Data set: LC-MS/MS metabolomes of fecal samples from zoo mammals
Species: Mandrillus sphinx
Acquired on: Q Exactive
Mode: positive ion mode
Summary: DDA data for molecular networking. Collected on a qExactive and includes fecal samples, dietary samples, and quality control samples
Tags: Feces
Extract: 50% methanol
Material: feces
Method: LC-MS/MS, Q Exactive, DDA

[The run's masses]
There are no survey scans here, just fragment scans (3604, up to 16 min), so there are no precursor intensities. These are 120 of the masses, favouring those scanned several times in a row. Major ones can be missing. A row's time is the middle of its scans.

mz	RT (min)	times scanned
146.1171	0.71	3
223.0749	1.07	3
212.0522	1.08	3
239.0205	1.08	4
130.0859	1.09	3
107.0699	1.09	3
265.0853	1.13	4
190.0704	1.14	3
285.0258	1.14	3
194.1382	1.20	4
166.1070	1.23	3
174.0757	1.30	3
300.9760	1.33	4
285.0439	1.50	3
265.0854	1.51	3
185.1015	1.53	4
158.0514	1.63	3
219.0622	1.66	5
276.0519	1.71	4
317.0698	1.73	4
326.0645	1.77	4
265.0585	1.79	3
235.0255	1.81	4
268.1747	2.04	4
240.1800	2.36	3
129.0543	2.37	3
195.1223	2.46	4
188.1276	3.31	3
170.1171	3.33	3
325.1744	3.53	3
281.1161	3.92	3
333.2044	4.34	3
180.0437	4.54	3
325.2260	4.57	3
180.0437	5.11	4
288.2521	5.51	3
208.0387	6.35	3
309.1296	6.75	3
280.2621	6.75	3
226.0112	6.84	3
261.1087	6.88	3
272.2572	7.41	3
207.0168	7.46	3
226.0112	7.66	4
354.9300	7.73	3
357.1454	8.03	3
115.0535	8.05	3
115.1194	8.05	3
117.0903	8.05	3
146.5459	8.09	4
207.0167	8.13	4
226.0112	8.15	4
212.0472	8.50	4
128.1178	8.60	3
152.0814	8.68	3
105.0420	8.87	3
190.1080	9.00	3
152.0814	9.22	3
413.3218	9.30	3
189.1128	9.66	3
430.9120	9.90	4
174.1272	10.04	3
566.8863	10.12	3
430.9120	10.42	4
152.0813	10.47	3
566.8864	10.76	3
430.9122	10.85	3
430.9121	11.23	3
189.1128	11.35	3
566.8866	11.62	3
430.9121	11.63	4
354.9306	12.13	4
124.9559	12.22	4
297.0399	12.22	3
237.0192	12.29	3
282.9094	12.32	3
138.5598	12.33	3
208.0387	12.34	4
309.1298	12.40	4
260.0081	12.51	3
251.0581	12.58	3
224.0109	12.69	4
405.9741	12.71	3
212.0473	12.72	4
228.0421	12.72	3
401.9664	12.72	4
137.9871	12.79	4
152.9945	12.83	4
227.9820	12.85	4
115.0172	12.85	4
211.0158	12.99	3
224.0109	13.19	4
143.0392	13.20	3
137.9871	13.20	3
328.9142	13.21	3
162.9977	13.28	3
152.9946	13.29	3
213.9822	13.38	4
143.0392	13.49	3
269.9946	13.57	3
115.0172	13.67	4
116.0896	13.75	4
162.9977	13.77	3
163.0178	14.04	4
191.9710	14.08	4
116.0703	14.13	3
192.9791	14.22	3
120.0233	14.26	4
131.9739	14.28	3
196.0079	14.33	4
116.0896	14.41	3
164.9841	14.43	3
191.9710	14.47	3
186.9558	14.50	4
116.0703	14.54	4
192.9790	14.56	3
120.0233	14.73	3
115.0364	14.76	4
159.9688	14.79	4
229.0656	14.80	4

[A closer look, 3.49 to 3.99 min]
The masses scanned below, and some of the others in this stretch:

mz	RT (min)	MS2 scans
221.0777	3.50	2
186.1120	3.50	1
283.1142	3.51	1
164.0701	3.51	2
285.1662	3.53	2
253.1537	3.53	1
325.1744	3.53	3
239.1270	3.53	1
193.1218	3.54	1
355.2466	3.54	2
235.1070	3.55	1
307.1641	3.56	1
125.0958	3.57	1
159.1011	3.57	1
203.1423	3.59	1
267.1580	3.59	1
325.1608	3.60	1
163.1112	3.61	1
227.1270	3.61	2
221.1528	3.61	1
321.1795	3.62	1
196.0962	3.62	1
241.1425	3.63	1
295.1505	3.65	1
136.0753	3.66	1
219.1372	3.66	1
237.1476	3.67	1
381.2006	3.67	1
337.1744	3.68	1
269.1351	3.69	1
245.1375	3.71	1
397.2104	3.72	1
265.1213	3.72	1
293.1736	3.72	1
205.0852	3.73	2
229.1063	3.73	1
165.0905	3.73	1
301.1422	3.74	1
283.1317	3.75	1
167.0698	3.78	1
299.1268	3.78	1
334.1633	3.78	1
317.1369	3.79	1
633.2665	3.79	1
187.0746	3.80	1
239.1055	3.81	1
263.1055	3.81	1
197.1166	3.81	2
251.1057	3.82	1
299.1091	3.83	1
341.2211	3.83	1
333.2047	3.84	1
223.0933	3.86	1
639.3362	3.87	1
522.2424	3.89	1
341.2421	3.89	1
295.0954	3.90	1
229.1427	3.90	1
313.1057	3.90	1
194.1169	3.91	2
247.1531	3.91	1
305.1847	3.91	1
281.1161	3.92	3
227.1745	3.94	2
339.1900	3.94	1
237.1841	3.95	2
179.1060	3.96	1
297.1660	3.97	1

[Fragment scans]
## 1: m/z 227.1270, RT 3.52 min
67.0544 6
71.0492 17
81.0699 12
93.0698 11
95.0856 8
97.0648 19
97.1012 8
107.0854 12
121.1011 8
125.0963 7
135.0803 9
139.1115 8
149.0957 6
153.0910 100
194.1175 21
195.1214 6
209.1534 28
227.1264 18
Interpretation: Ion C12H19O4+, likely [M+H]+ of C12H18O4; structure open. A better scan would help confirm this. Estimated probability 0.77.
Chance of each structure for C12H18O4 [M+H]+: [(2E,6E)-8-acetyloxyocta-2,6-dienyl] acetate, CC(=O)OCC=CCCC=CCOC(C)=O 8% | 12-hydroxyjasmonic acid, O=C(O)CC1CCC(=O)C1CC=CCCO 4% | none of these 88%
Peaks: 67.0544 = C5H7+ | 71.0492 = C4H7O+ | 81.0699 = C6H9+ | 93.0698 = C7H9+ | 95.0856 = C7H11+ | 97.0648 = C6H9O+ | 97.1012 = C7H13+ | 107.0854 = C8H11+ | 121.1011 = C9H13+ | 125.0963 = C8H13O+ | 135.0803 = C9H11O+ (loss of C3H8O3) | 139.1115 = C9H15O+ (loss of C3H4O3) | 149.0957 = C10H13O+ (loss of C2H6O3) | 153.0910 = C9H13O2+ (loss of C3H6O2) | 227.1264 = C12H19O4+ (precursor)

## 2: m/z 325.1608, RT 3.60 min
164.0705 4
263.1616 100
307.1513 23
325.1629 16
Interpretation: Ion C15H26NaO6+, likely [M+Na]+ of C15H26O6; structure open. Estimated probability 0.99.
Peaks: 263.1616 = C14H24NaO3+ (loss of CH2O3) | 307.1513 = C15H24NaO5+ (loss of H2O) | 325.1629 = C15H26NaO6+ (precursor)

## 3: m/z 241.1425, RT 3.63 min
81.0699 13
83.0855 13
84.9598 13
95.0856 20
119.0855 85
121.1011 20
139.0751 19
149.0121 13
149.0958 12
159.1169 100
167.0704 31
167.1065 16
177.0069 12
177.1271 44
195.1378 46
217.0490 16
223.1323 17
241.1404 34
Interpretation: Ion C13H21O4+, likely [M+H]+ of C13H20O4; structure open. Estimated probability 0.79.
Peaks: 81.0699 = C6H9+ | 83.0855 = C6H11+ | 95.0856 = C7H11+ | 119.0855 = C9H11+ | 121.1011 = C9H13+ | 139.0751 = C8H11O2+ | 149.0958 = C10H13O+ (loss of C3H8O3) | 159.1169 = C12H15+ | 167.0704 = C9H11O3+ (loss of C4H10O) | 167.1065 = C10H15O2+ (loss of C3H6O2) | 177.1271 = C12H17O+ (loss of CH2O2 + H2O) | 195.1378 = C12H19O2+ (loss of CH2O2) | 223.1323 = C13H19O3+ (loss of H2O)

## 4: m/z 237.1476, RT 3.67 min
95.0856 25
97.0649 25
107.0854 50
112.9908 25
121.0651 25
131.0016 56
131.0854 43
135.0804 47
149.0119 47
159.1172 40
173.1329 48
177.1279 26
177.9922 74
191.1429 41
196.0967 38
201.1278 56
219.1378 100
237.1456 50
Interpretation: Ion formula C14H21O3+; adduct and structure open. Estimated probability 1.00.
Peaks: 95.0856 = C7H11+ | 97.0649 = C6H9O+ | 107.0854 = C8H11+ | 121.0651 = C8H9O+ | 131.0854 = C10H11+ | 135.0804 = C9H11O+ | 159.1172 = C12H15+ (loss of C2H6O3) | 173.1329 = C13H17+ (loss of CH2O2 + H2O) | 177.1279 = C12H17O+ (loss of C2H4O2) | 191.1429 = C13H19O+ (loss of CH2O2) | 201.1278 = C14H17O+ (loss of 2 H2O) | 219.1378 = C14H19O2+ (loss of H2O) | 237.1456 = C14H21O3+ (precursor)

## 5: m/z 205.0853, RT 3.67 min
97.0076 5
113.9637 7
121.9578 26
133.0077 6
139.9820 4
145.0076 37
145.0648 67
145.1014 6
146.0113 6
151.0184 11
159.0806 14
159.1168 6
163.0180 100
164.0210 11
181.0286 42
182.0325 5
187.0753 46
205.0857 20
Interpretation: Tentative composition C12H13O3+. Some main peaks are unassigned, so the spectrum may be mixed.

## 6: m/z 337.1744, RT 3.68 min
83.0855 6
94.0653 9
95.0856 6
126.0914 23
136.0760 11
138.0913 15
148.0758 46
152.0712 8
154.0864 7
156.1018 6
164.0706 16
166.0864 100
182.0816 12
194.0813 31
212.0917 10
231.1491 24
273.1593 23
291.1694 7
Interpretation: Ion C17H25N2O5+, likely [M+H]+ of C17H24N2O5; structure open. Estimated probability 0.84.
Peaks: 83.0855 = C6H11+ | 94.0653 = C6H8N+ | 95.0856 = C7H11+ | 126.0914 = C7H12NO+ | 136.0760 = C8H10NO+ | 138.0913 = C8H12NO+ | 148.0758 = C9H10NO+ | 152.0712 = C8H10NO2+ | 154.0864 = C8H12NO2+ | 156.1018 = C8H14NO2+ | 164.0706 = C9H10NO2+ | 166.0864 = C9H12NO2+ | 182.0816 = C9H12NO3+ | 194.0813 = C10H12NO3+ | 212.0917 = C10H14NO4+ | 231.1491 = C14H19N2O+ | 273.1593 = C16H21N2O2+ (loss of CH2O2 + H2O) | 291.1694 = C16H23N2O3+ (loss of CH2O2)

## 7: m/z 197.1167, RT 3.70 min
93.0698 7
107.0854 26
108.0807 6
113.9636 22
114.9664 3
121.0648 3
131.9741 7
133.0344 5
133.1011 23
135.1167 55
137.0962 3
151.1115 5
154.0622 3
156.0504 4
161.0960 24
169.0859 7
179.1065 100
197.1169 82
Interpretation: Loliolide, C11H16O3, [M+H]+, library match (level 2). SMILES CC1(C)CC(O)CC2(C)OC(=O)C=C12.
Peaks: 93.0698 = C7H9+ | 107.0854 = C8H11+ (loss of C3H6O3) | 121.0648 = C8H9O+ (loss of C3H8O2) | 133.1011 = C10H13+ (loss of CH2O2 + H2O) | 135.1167 = C10H15+ (loss of CH2O3) | 137.0962 = C9H13O+ (loss of C2H4O2) | 151.1115 = C10H15O+ (loss of CH2O2) | 161.0960 = C11H13O+ (loss of 2 H2O) | 179.1065 = C11H15O2+ (loss of H2O) | 197.1169 = C11H17O3+ (precursor)

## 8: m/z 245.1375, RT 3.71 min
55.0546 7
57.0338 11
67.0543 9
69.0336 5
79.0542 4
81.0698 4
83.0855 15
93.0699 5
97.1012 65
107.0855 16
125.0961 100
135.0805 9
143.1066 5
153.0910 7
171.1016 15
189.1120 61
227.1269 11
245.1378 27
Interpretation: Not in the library, but it fragments like Diethyl 2-methyl-3-oxosuccinate (CCOC(=O)C(=O)C(C)C(=O)OCC) offset by +42.0470 = +C3H6. Likely C12H20O5, observed as [M+H]+. The link is tentative.
Peaks: 55.0546 = C4H7+ | 57.0338 = C3H5O+ | 67.0543 = C5H7+ | 69.0336 = C4H5O+ | 79.0542 = C6H7+ | 81.0698 = C6H9+ | 83.0855 = C6H11+ | 93.0699 = C7H9+ | 97.1012 = C7H13+ | 107.0855 = C8H11+ | 125.0961 = C8H13O+ | 135.0805 = C9H11O+ | 153.0910 = C9H13O2+ (loss of C3H8O3) | 171.1016 = C9H15O3+ (loss of C3H6O2) | 189.1120 = C9H17O4+ (loss of C3H4O) | 245.1378 = C12H21O5+ (precursor)

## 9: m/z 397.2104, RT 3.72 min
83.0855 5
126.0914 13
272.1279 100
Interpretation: Tentative composition C23H29N2O4+. Another ion of the same compound would help confirm this. Estimated probability 0.67.
Peaks: 83.0855 = C6H11+ | 126.0914 = C7H12NO+ | 272.1279 = C16H18NO3+

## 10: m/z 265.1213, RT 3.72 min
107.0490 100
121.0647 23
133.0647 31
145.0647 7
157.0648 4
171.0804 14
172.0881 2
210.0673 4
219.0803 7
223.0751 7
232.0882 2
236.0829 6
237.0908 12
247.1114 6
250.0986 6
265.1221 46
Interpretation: Ion formula C18H17O2+; adduct and structure open. Estimated probability 1.00.
Peaks: 107.0490 = C7H7O+ | 121.0647 = C8H9O+ | 133.0647 = C9H9O+ | 145.0647 = C10H9O+ | 157.0648 = C11H9O+ | 171.0804 = C12H11O+ (loss of C6H6O) | 219.0803 = C16H11O+ (loss of C2H6O) | 223.0751 = C15H11O2+ (loss of C3H6) | 237.0908 = C16H13O2+ (loss of C2H4) | 247.1114 = C18H15O+ (loss of H2O) | 265.1221 = C18H17O2+ (precursor)

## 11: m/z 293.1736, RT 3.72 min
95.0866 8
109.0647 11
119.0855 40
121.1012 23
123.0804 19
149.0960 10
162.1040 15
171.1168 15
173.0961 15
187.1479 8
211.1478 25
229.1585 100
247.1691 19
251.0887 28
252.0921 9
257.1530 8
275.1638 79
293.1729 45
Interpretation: Ion C17H25O4+, likely [M+H]+ of C17H24O4; structure open. Estimated probability 0.87.
Chance of each structure for C17H24O4 [M+H]+: CC1(C(=O)O)CCCC2(C)C3CCC(=O)C=C3C(O)CC12 11% | CC1(C(=O)O)CCCC2(C)C1CCC1=CC(=O)CCC12O 6% | none of these 83%
Peaks: 109.0647 = C7H9O+ | 119.0855 = C9H11+ | 121.1012 = C9H13+ | 123.0804 = C8H11O+ | 149.0960 = C10H13O+ | 162.1040 = C11H14O+• | 171.1168 = C13H15+ | 173.0961 = C12H13O+ | 187.1479 = C14H19+ | 211.1478 = C16H19+ | 229.1585 = C16H21O+ (loss of CH2O2 + H2O) | 247.1691 = C16H23O2+ (loss of CH2O2) | 257.1530 = C17H21O2+ (loss of 2 H2O) | 275.1638 = C17H23O3+ (loss of H2O) | 293.1729 = C17H25O4+ (precursor)

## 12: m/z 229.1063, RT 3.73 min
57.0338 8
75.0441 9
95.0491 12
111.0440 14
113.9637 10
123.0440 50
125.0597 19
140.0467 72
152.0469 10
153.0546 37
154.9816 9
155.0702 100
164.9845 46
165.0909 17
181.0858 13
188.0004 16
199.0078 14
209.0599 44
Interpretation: Ion C11H17O5+, likely [M+H]+ of C11H16O5; structure open. Estimated probability 0.99.
Chance of each structure for C11H16O5 [M+H]+: 3-(2,6-dimethoxyphenoxy)propane-1,2-diol, COc1cccc(OC)c1OCC(O)CO 48% | 3-(2,3-dimethoxyphenoxy)propane-1,2-diol, COc1cccc(OCC(O)CO)c1OC 5% | none of these 47%
Peaks: 57.0338 = C3H5O+ | 75.0441 = C3H7O2+ | 95.0491 = C6H7O+ | 111.0440 = C6H7O2+ | 123.0440 = C7H7O2+ | 125.0597 = C7H9O2+ | 140.0467 = C7H8O3+• | 153.0546 = C8H9O3+ (loss of C3H8O2) | 155.0702 = C8H11O3+ (loss of C3H6O2) | 165.0909 = C10H13O2+ (loss of CH2O2 + H2O) | 181.0858 = C10H13O3+ (loss of CH4O2)

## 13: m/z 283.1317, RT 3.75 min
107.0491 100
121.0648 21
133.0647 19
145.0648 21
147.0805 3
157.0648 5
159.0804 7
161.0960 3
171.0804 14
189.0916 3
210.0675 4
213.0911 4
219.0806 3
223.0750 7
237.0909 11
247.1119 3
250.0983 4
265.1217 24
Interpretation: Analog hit: Enterodiol | OCC(Cc1cccc(O)c1)C(CO)Cc1cccc(O)c1 | [M+H-H2O]+ | delta -2.0157 | -H2. That gives C18H19O3+. The scaffold is a hypothesis.
Peaks: 107.0491 = C7H7O+ | 121.0648 = C8H9O+ | 133.0647 = C9H9O+ | 145.0648 = C10H9O+ | 147.0805 = C10H11O+ | 157.0648 = C11H9O+ | 159.0804 = C11H11O+ | 161.0960 = C11H13O+ | 171.0804 = C12H11O+ | 265.1217 = C18H17O2+ (loss of H2O)

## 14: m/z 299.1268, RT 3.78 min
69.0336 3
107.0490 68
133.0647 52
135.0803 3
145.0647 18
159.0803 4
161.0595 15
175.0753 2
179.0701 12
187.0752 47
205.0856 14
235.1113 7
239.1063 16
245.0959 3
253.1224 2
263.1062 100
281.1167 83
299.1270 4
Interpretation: Enterolactone, C18H18O4, [M+H]+, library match (level 2). SMILES O1CC(Cc2cccc(O)c2)C(Cc2cccc(O)c2)C1=O No standard was run, so an isomer is possible. (Furanoid lignans).
Peaks: 107.0490 = C7H7O+ | 133.0647 = C9H9O+ | 145.0647 = C10H9O+ | 159.0803 = C11H11O+ | 161.0595 = C10H9O2+ | 179.0701 = C10H11O3+ | 187.0752 = C12H11O2+ | 205.0856 = C12H13O3+ (loss of C6H6O) | 235.1113 = C17H15O+ (loss of CH2O2 + H2O) | 239.1063 = C16H15O2+ (loss of C2H4O2) | 253.1224 = C17H17O2+ (loss of CH2O2) | 263.1062 = C18H15O2+ (loss of 2 H2O) | 281.1167 = C18H17O3+ (loss of H2O) | 299.1270 = C18H19O4+ (precursor)

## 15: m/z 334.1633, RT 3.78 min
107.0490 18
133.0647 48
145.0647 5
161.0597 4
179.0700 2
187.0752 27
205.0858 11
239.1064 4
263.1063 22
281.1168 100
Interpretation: Ion formula C18H24NO5+; adduct and structure open. Estimated probability 1.00.
Peaks: 107.0490 = C7H7O+ | 133.0647 = C9H9O+ | 145.0647 = C10H9O+ | 187.0752 = C12H11O2+ | 205.0858 = C12H13O3+ | 239.1064 = C16H15O2+ | 263.1063 = C18H15O2+ | 281.1168 = C18H17O3+ (loss of 2 H2O + NH3)

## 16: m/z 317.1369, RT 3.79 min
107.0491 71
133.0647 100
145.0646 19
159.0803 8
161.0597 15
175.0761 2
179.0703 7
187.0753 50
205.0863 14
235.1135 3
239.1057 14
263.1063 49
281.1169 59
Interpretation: Ion C18H21O5+, likely [M+H]+ of C18H20O5; structure open. Estimated probability 0.97.
Peaks: 107.0491 = C7H7O+ | 133.0647 = C9H9O+ | 145.0646 = C10H9O+ | 159.0803 = C11H11O+ | 161.0597 = C10H9O2+ | 179.0703 = C10H11O3+ | 187.0753 = C12H11O2+ | 205.0863 = C12H13O3+ | 239.1057 = C16H15O2+ (loss of C2H6O3) | 263.1063 = C18H15O2+ (loss of 3 H2O) | 281.1169 = C18H17O3+ (loss of 2 H2O)

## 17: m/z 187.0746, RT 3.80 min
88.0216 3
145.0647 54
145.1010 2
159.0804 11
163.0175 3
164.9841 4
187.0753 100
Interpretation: Ion formula C12H11O2+; adduct and structure open. Estimated probability 0.99.
Peaks: 145.0647 = C10H9O+ (loss of C2H2O) | 159.0804 = C11H11O+ (loss of CO) | 187.0753 = C12H11O2+ (precursor)

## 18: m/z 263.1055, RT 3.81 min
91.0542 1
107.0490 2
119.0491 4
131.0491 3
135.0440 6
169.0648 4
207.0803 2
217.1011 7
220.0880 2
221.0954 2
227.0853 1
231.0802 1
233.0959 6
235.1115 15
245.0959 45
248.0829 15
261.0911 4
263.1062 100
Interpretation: Appears at about the same time as scan 14, and together they fit one molecule, C18H18O4, as [M+H]+ there and [M+H-2H2O]+ here. So this ion is probably C18H15O2+.
Peaks: 107.0490 = C7H7O+ | 119.0491 = C8H7O+ | 131.0491 = C9H7O+ | 135.0440 = C8H7O2+ | 169.0648 = C12H9O+ (loss of C6H6O) | 207.0803 = C15H11O+ (loss of C3H4O) | 217.1011 = C17H13+ (loss of CH2O2) | 221.0954 = C16H13O+ (loss of C2H2O) | 233.0959 = C17H13O+ (loss of CH2O) | 235.1115 = C17H15O+ (loss of CO) | 245.0959 = C18H13O+ (loss of H2O) | 248.0829 = C17H12O2+• | 263.1062 = C18H15O2+ (precursor)

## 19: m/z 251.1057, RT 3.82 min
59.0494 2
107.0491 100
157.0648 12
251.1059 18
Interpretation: Ion formula C17H15O2+; adduct and structure open. Estimated probability 0.99.
Peaks: 107.0491 = C7H7O+ | 157.0648 = C11H9O+ (loss of C6H6O) | 251.1059 = C17H15O2+ (precursor)

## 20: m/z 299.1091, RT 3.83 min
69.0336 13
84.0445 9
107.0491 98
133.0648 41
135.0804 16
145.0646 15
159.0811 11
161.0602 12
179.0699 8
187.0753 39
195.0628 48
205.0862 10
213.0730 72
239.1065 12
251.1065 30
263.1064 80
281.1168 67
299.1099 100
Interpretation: Ion C12H20NaO7+, likely [M+Na]+ of C12H20O7; structure open. Estimated probability 0.96.
Chance of each structure for C12H20O7 [M+Na]+: 3R-[3R-(3R-Hydroxybutyryloxy)-butyryloxy)buteric acid, CC(O)CC(=O)OC(C)CC(=O)OC(C)CC(=O)O 44% | 2-[3-(4-hydroxybutanoyloxy)butanoyloxy]butanoic acid, CCC(OC(=O)CC(C)OC(=O)CCCO)C(=O)O 4% | none of these 52%
Peaks: 69.0336 = C4H5O+ | 107.0491 = C7H7O+ | 133.0648 = C9H9O+ | 135.0804 = C9H11O+ | 145.0646 = C10H9O+ | 159.0811 = C11H11O+ | 161.0602 = C10H9O2+ | 179.0699 = C10H11O3+ | 195.0628 = C8H12NaO4+ | 205.0862 = C12H13O3+ | 213.0730 = C8H14NaO5+ (loss of C4H6O2) | 299.1099 = C12H20NaO7+ (precursor)

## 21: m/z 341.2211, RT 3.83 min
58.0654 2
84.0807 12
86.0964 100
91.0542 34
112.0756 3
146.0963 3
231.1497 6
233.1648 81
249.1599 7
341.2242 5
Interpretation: Ion formula C21H29N2O2+; adduct and structure open. Estimated probability 1.00.
Peaks: 84.0807 = C5H10N+ | 86.0964 = C5H12N+ | 91.0542 = C7H7+ | 231.1497 = C14H19N2O+ | 233.1648 = C14H21N2O+ | 249.1599 = C14H21N2O2+ (loss of C7H8) | 341.2242 = C21H29N2O2+ (precursor)

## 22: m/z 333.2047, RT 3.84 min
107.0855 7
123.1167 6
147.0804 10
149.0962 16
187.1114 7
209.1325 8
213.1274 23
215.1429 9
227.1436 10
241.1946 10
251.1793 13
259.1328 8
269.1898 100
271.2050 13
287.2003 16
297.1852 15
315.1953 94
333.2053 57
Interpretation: Ion C20H29O4+, likely [M+H]+ of C20H28O4; structure open. Estimated probability 0.97.
Chance of each structure for C20H28O4 [M+H]+: sphaeropsidin C, C=CC1(C)C=C2C(=O)CC3C(C)(C)CCCC3(C(=O)O)C2(O)CC1 25% | CC(C)(O)c1ccc2c(c1)C(O)CC1C(C)(C(=O)O)CCCC21C 13% | C=CC1(C)CCC2=C(C1=O)C(O)CC1C(C)(C(=O)O)CCCC21C 4% | none of these 58%
Peaks: 107.0855 = C8H11+ | 123.1167 = C9H15+ | 147.0804 = C10H11O+ | 149.0962 = C10H13O+ | 187.1114 = C13H15O+ | 213.1274 = C15H17O+ | 215.1429 = C15H19O+ | 227.1436 = C16H19O+ | 241.1946 = C18H25+ (loss of C2H4O4) | 251.1793 = C19H23+ | 259.1328 = C16H19O3+ (loss of C4H10O) | 269.1898 = C19H25O+ (loss of CH2O2 + H2O) | 271.2050 = C19H27O+ (loss of CH2O3) | 287.2003 = C19H27O2+ (loss of CH2O2) | 297.1852 = C20H25O2+ (loss of 2 H2O) | 315.1953 = C20H27O3+ (loss of H2O) | 333.2053 = C20H29O4+ (precursor)

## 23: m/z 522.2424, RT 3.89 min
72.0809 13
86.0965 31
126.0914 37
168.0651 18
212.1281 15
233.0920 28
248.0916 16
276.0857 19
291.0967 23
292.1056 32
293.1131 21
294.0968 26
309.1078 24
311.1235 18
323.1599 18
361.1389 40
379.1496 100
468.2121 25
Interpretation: Tentative composition C25H36N3O9+. Another ion of the same compound would help confirm this. Estimated probability 0.68.
Peaks: 72.0809 = C4H10N+ | 86.0965 = C5H12N+ | 126.0914 = C7H12NO+ | 168.0651 = C8H10NO3+ | 212.1281 = C11H18NO3+ | 233.0920 = C12H13N2O3+ | 248.0916 = C13H14NO4+ | 276.0857 = C14H14NO5+ | 291.0967 = C14H15N2O5+ | 292.1056 = C14H16N2O5+• | 293.1131 = C14H17N2O5+ | 294.0968 = C14H16NO6+ | 309.1078 = C14H17N2O6+ | 311.1235 = C14H19N2O6+ | 323.1599 = C16H23N2O5+ | 361.1389 = C18H21N2O6+ | 379.1496 = C18H23N2O7+ | 468.2121 = C25H30N3O6+ (loss of 3 H2O)

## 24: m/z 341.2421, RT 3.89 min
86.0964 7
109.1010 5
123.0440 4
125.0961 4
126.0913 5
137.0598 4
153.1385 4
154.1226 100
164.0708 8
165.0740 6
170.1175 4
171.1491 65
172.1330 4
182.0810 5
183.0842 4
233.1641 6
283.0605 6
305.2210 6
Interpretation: Ion C18H33N2O4+, likely [M+H]+ of C18H32N2O4; structure open. Estimated probability 0.85.
Peaks: 86.0964 = C5H12N+ | 109.1010 = C8H13+ | 123.0440 = C7H7O2+ | 126.0913 = C7H12NO+ | 137.0598 = C8H9O2+ | 154.1226 = C9H16NO+ | 164.0708 = C9H10NO2+ | 170.1175 = C9H16NO2+ | 171.1491 = C9H19N2O+ | 172.1330 = C9H18NO2+ | 182.0810 = C9H12NO3+

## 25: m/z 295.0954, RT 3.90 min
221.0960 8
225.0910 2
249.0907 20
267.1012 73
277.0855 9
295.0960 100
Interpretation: Ion formula C18H15O4+; adduct and structure open. Estimated probability 1.00.
Peaks: 221.0960 = C16H13O+ (loss of C2H2O3) | 249.0907 = C17H13O2+ (loss of CH2O2) | 267.1012 = C17H15O3+ (loss of CO) | 277.0855 = C18H13O3+ (loss of H2O) | 295.0960 = C18H15O4+ (precursor)

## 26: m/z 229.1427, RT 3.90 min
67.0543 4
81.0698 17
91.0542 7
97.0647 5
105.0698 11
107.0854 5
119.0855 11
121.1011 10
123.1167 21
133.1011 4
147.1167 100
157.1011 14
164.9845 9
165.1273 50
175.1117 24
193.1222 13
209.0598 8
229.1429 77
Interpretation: C12H20O4, [M+H]+: FA 12:2;O2 or an isomer (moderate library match).
Peaks: 67.0543 = C5H7+ | 81.0698 = C6H9+ | 91.0542 = C7H7+ | 97.0647 = C6H9O+ | 105.0698 = C8H9+ | 107.0854 = C8H11+ | 119.0855 = C9H11+ | 121.1011 = C9H13+ | 123.1167 = C9H15+ | 133.1011 = C10H13+ | 147.1167 = C11H15+ | 157.1011 = C12H13+ | 165.1273 = C11H17O+ (loss of CH2O2 + H2O) | 175.1117 = C12H15O+ (loss of 3 H2O) | 193.1222 = C12H17O2+ (loss of 2 H2O) | 229.1429 = C12H21O4+ (precursor)

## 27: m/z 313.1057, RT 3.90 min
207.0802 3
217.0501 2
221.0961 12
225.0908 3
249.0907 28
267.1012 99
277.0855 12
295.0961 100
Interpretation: Ion C18H17O5+, likely [M+H]+ of C18H16O5; structure open. Estimated probability 0.89.
Peaks: 221.0961 = C16H13O+ (loss of C2H4O4) | 249.0907 = C17H13O2+ (loss of CH2O2 + H2O) | 267.1012 = C17H15O3+ (loss of CH2O2) | 277.0855 = C18H13O3+ (loss of 2 H2O) | 295.0961 = C18H15O4+ (loss of H2O)

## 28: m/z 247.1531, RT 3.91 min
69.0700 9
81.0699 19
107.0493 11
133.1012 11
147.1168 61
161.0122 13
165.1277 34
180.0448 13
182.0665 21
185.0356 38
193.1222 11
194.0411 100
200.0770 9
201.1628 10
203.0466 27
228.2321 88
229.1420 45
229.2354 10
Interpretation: Ion formula C12H23O5+; adduct and structure open. Another ion of the same compound would help confirm this.

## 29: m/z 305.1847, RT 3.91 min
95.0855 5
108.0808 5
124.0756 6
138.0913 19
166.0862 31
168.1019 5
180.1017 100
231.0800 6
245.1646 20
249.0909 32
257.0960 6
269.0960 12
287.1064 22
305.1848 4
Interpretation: Ion formula C17H25N2O3+; adduct and structure open. A better scan would help confirm this. Estimated probability 0.96.
Peaks: 95.0855 = C7H11+ | 108.0808 = C7H10N+ | 124.0756 = C7H10NO+ | 138.0913 = C8H12NO+ | 166.0862 = C9H12NO2+ | 168.1019 = C9H14NO2+ | 180.1017 = C10H14NO2+ | 245.1646 = C15H21N2O+ (loss of C2H4O2) | 305.1848 = C17H25N2O3+ (precursor)

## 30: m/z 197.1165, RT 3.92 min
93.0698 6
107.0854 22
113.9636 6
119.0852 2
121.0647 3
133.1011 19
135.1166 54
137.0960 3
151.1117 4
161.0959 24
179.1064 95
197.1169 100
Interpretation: C11H16O3, seen as [M+H]+. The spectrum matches Loliolide, CC1(C)CC(O)CC2(C)OC(=O)C=C12 (MSI level 2). Isomers are not excluded. Class: Organoheterocyclic compounds > Benzofurans.
Peaks: 93.0698 = C7H9+ | 107.0854 = C8H11+ (loss of C3H6O3) | 119.0852 = C9H11+ (loss of C2H6O3) | 121.0647 = C8H9O+ (loss of C3H8O2) | 133.1011 = C10H13+ (loss of CH2O2 + H2O) | 135.1166 = C10H15+ (loss of CH2O3) | 137.0960 = C9H13O+ (loss of C2H4O2) | 151.1117 = C10H15O+ (loss of CH2O2) | 161.0959 = C11H13O+ (loss of 2 H2O) | 179.1064 = C11H15O2+ (loss of H2O) | 197.1169 = C11H17O3+ (precursor)

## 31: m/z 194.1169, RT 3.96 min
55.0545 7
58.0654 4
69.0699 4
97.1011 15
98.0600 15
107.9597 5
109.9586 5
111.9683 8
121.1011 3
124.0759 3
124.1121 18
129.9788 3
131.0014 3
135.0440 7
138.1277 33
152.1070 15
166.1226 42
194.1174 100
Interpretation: Ion formula C11H16NO2+; adduct and structure open. Estimated probability 0.92.
Peaks: 55.0545 = C4H7+ | 58.0654 = C3H8N+ | 69.0699 = C5H9+ | 97.1011 = C7H13+ (loss of C4H3NO2) | 98.0600 = C5H8NO+ (loss of C6H8O) | 121.1011 = C9H13+ (loss of C2H3NO2) | 124.0759 = C7H10NO+ (loss of C4H6O) | 124.1121 = C8H14N+ (loss of C3H2O2) | 135.0440 = C8H7O2+ (loss of C3H9N) | 138.1277 = C9H16N+ (loss of C2O2) | 152.1070 = C9H14NO+ (loss of C2H2O) | 166.1226 = C10H16NO+ (loss of CO) | 194.1174 = C11H16NO2+ (precursor)

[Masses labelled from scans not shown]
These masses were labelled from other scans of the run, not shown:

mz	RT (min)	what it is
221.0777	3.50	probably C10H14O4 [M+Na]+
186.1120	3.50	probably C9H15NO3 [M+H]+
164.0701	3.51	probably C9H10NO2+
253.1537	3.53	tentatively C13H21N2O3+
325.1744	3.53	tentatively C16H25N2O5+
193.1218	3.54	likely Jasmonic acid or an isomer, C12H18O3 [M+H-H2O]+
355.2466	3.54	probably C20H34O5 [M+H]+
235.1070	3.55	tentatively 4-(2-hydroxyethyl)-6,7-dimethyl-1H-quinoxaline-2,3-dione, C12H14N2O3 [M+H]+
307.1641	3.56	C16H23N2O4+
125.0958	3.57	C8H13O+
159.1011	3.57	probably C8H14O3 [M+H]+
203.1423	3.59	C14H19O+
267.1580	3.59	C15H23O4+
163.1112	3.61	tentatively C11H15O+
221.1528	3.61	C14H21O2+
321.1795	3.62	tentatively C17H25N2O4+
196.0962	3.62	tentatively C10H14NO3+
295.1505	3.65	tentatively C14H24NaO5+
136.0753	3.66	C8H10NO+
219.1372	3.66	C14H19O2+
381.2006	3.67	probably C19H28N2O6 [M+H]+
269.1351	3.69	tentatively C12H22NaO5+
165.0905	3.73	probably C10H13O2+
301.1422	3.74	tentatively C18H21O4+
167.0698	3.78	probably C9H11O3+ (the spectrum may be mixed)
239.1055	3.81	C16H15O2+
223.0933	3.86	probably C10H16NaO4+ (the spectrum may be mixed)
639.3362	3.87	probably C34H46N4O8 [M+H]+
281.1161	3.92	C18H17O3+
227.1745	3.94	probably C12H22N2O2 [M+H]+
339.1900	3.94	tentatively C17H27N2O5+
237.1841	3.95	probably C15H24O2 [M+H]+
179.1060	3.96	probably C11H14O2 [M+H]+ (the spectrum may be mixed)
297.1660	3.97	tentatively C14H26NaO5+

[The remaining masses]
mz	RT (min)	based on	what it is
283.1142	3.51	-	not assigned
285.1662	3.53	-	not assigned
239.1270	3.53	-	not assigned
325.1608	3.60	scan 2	probably C15H26O6 [M+Na]+
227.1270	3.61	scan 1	probably C12H18O4 [M+H]+
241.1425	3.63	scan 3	probably C13H20O4 [M+H]+
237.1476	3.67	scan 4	C14H21O3+
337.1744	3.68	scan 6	probably C17H24N2O5 [M+H]+
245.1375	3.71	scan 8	probably C12H20O5 [M+H]+
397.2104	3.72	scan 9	tentatively C23H29N2O4+
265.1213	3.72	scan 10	C18H17O2+
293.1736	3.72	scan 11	probably C17H24O4 [M+H]+
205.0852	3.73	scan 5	tentatively C12H13O3+ (the spectrum may be mixed)
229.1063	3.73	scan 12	probably C11H16O5 [M+H]+
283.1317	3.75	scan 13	C18H19O3+
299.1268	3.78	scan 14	putatively Enterolactone, C18H18O4 [M+H]+
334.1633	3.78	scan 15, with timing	probably [M+NH4]+ of the molecule that gives 317.1369 (C18H20O5)
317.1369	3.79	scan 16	probably C18H20O5 [M+H]+
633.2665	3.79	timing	probably [2M+H]+ of the molecule that gives 317.1369 (C18H20O5)
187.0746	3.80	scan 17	C12H11O2+
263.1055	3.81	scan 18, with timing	probably [M+H-2H2O]+ of the molecule that gives 299.1268 (putatively Enterolactone)
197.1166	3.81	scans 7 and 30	putatively Loliolide, C11H16O3 [M+H]+
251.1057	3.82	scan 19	C17H15O2+
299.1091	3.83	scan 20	probably C12H20O7 [M+Na]+
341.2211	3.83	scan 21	C21H29N2O2+
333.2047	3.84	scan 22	probably C20H28O4 [M+H]+
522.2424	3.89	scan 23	tentatively C25H36N3O9+
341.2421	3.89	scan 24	probably C18H32N2O4 [M+H]+
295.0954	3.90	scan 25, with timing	probably [M+H-H2O]+ of the molecule that gives 313.1057 (C18H16O5)
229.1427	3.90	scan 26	tentatively FA 12:2;O2 or an isomer, C12H20O4 [M+H]+
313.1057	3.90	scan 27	probably C18H16O5 [M+H]+
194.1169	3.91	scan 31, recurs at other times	C11H16NO2+ (perhaps background, or a peak's tail)
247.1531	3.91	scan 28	probably C12H23O5+
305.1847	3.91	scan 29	probably C17H25N2O3+

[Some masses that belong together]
- At 3.78 min, 2 masses probably come from one molecule, putatively Enterolactone (C18H18O4): 299.1268 [M+H]+ and 263.1055 [M+H-2H2O]+.
- At 3.79 min, 3 masses probably come from one molecule, C18H20O5: 317.1369 [M+H]+, 334.1633 [M+NH4]+ and 633.2665 [2M+H]+.
- At 3.90 min, 2 masses probably come from one molecule, C18H16O5: 313.1057 [M+H]+ and 295.0954 [M+H-H2O]+.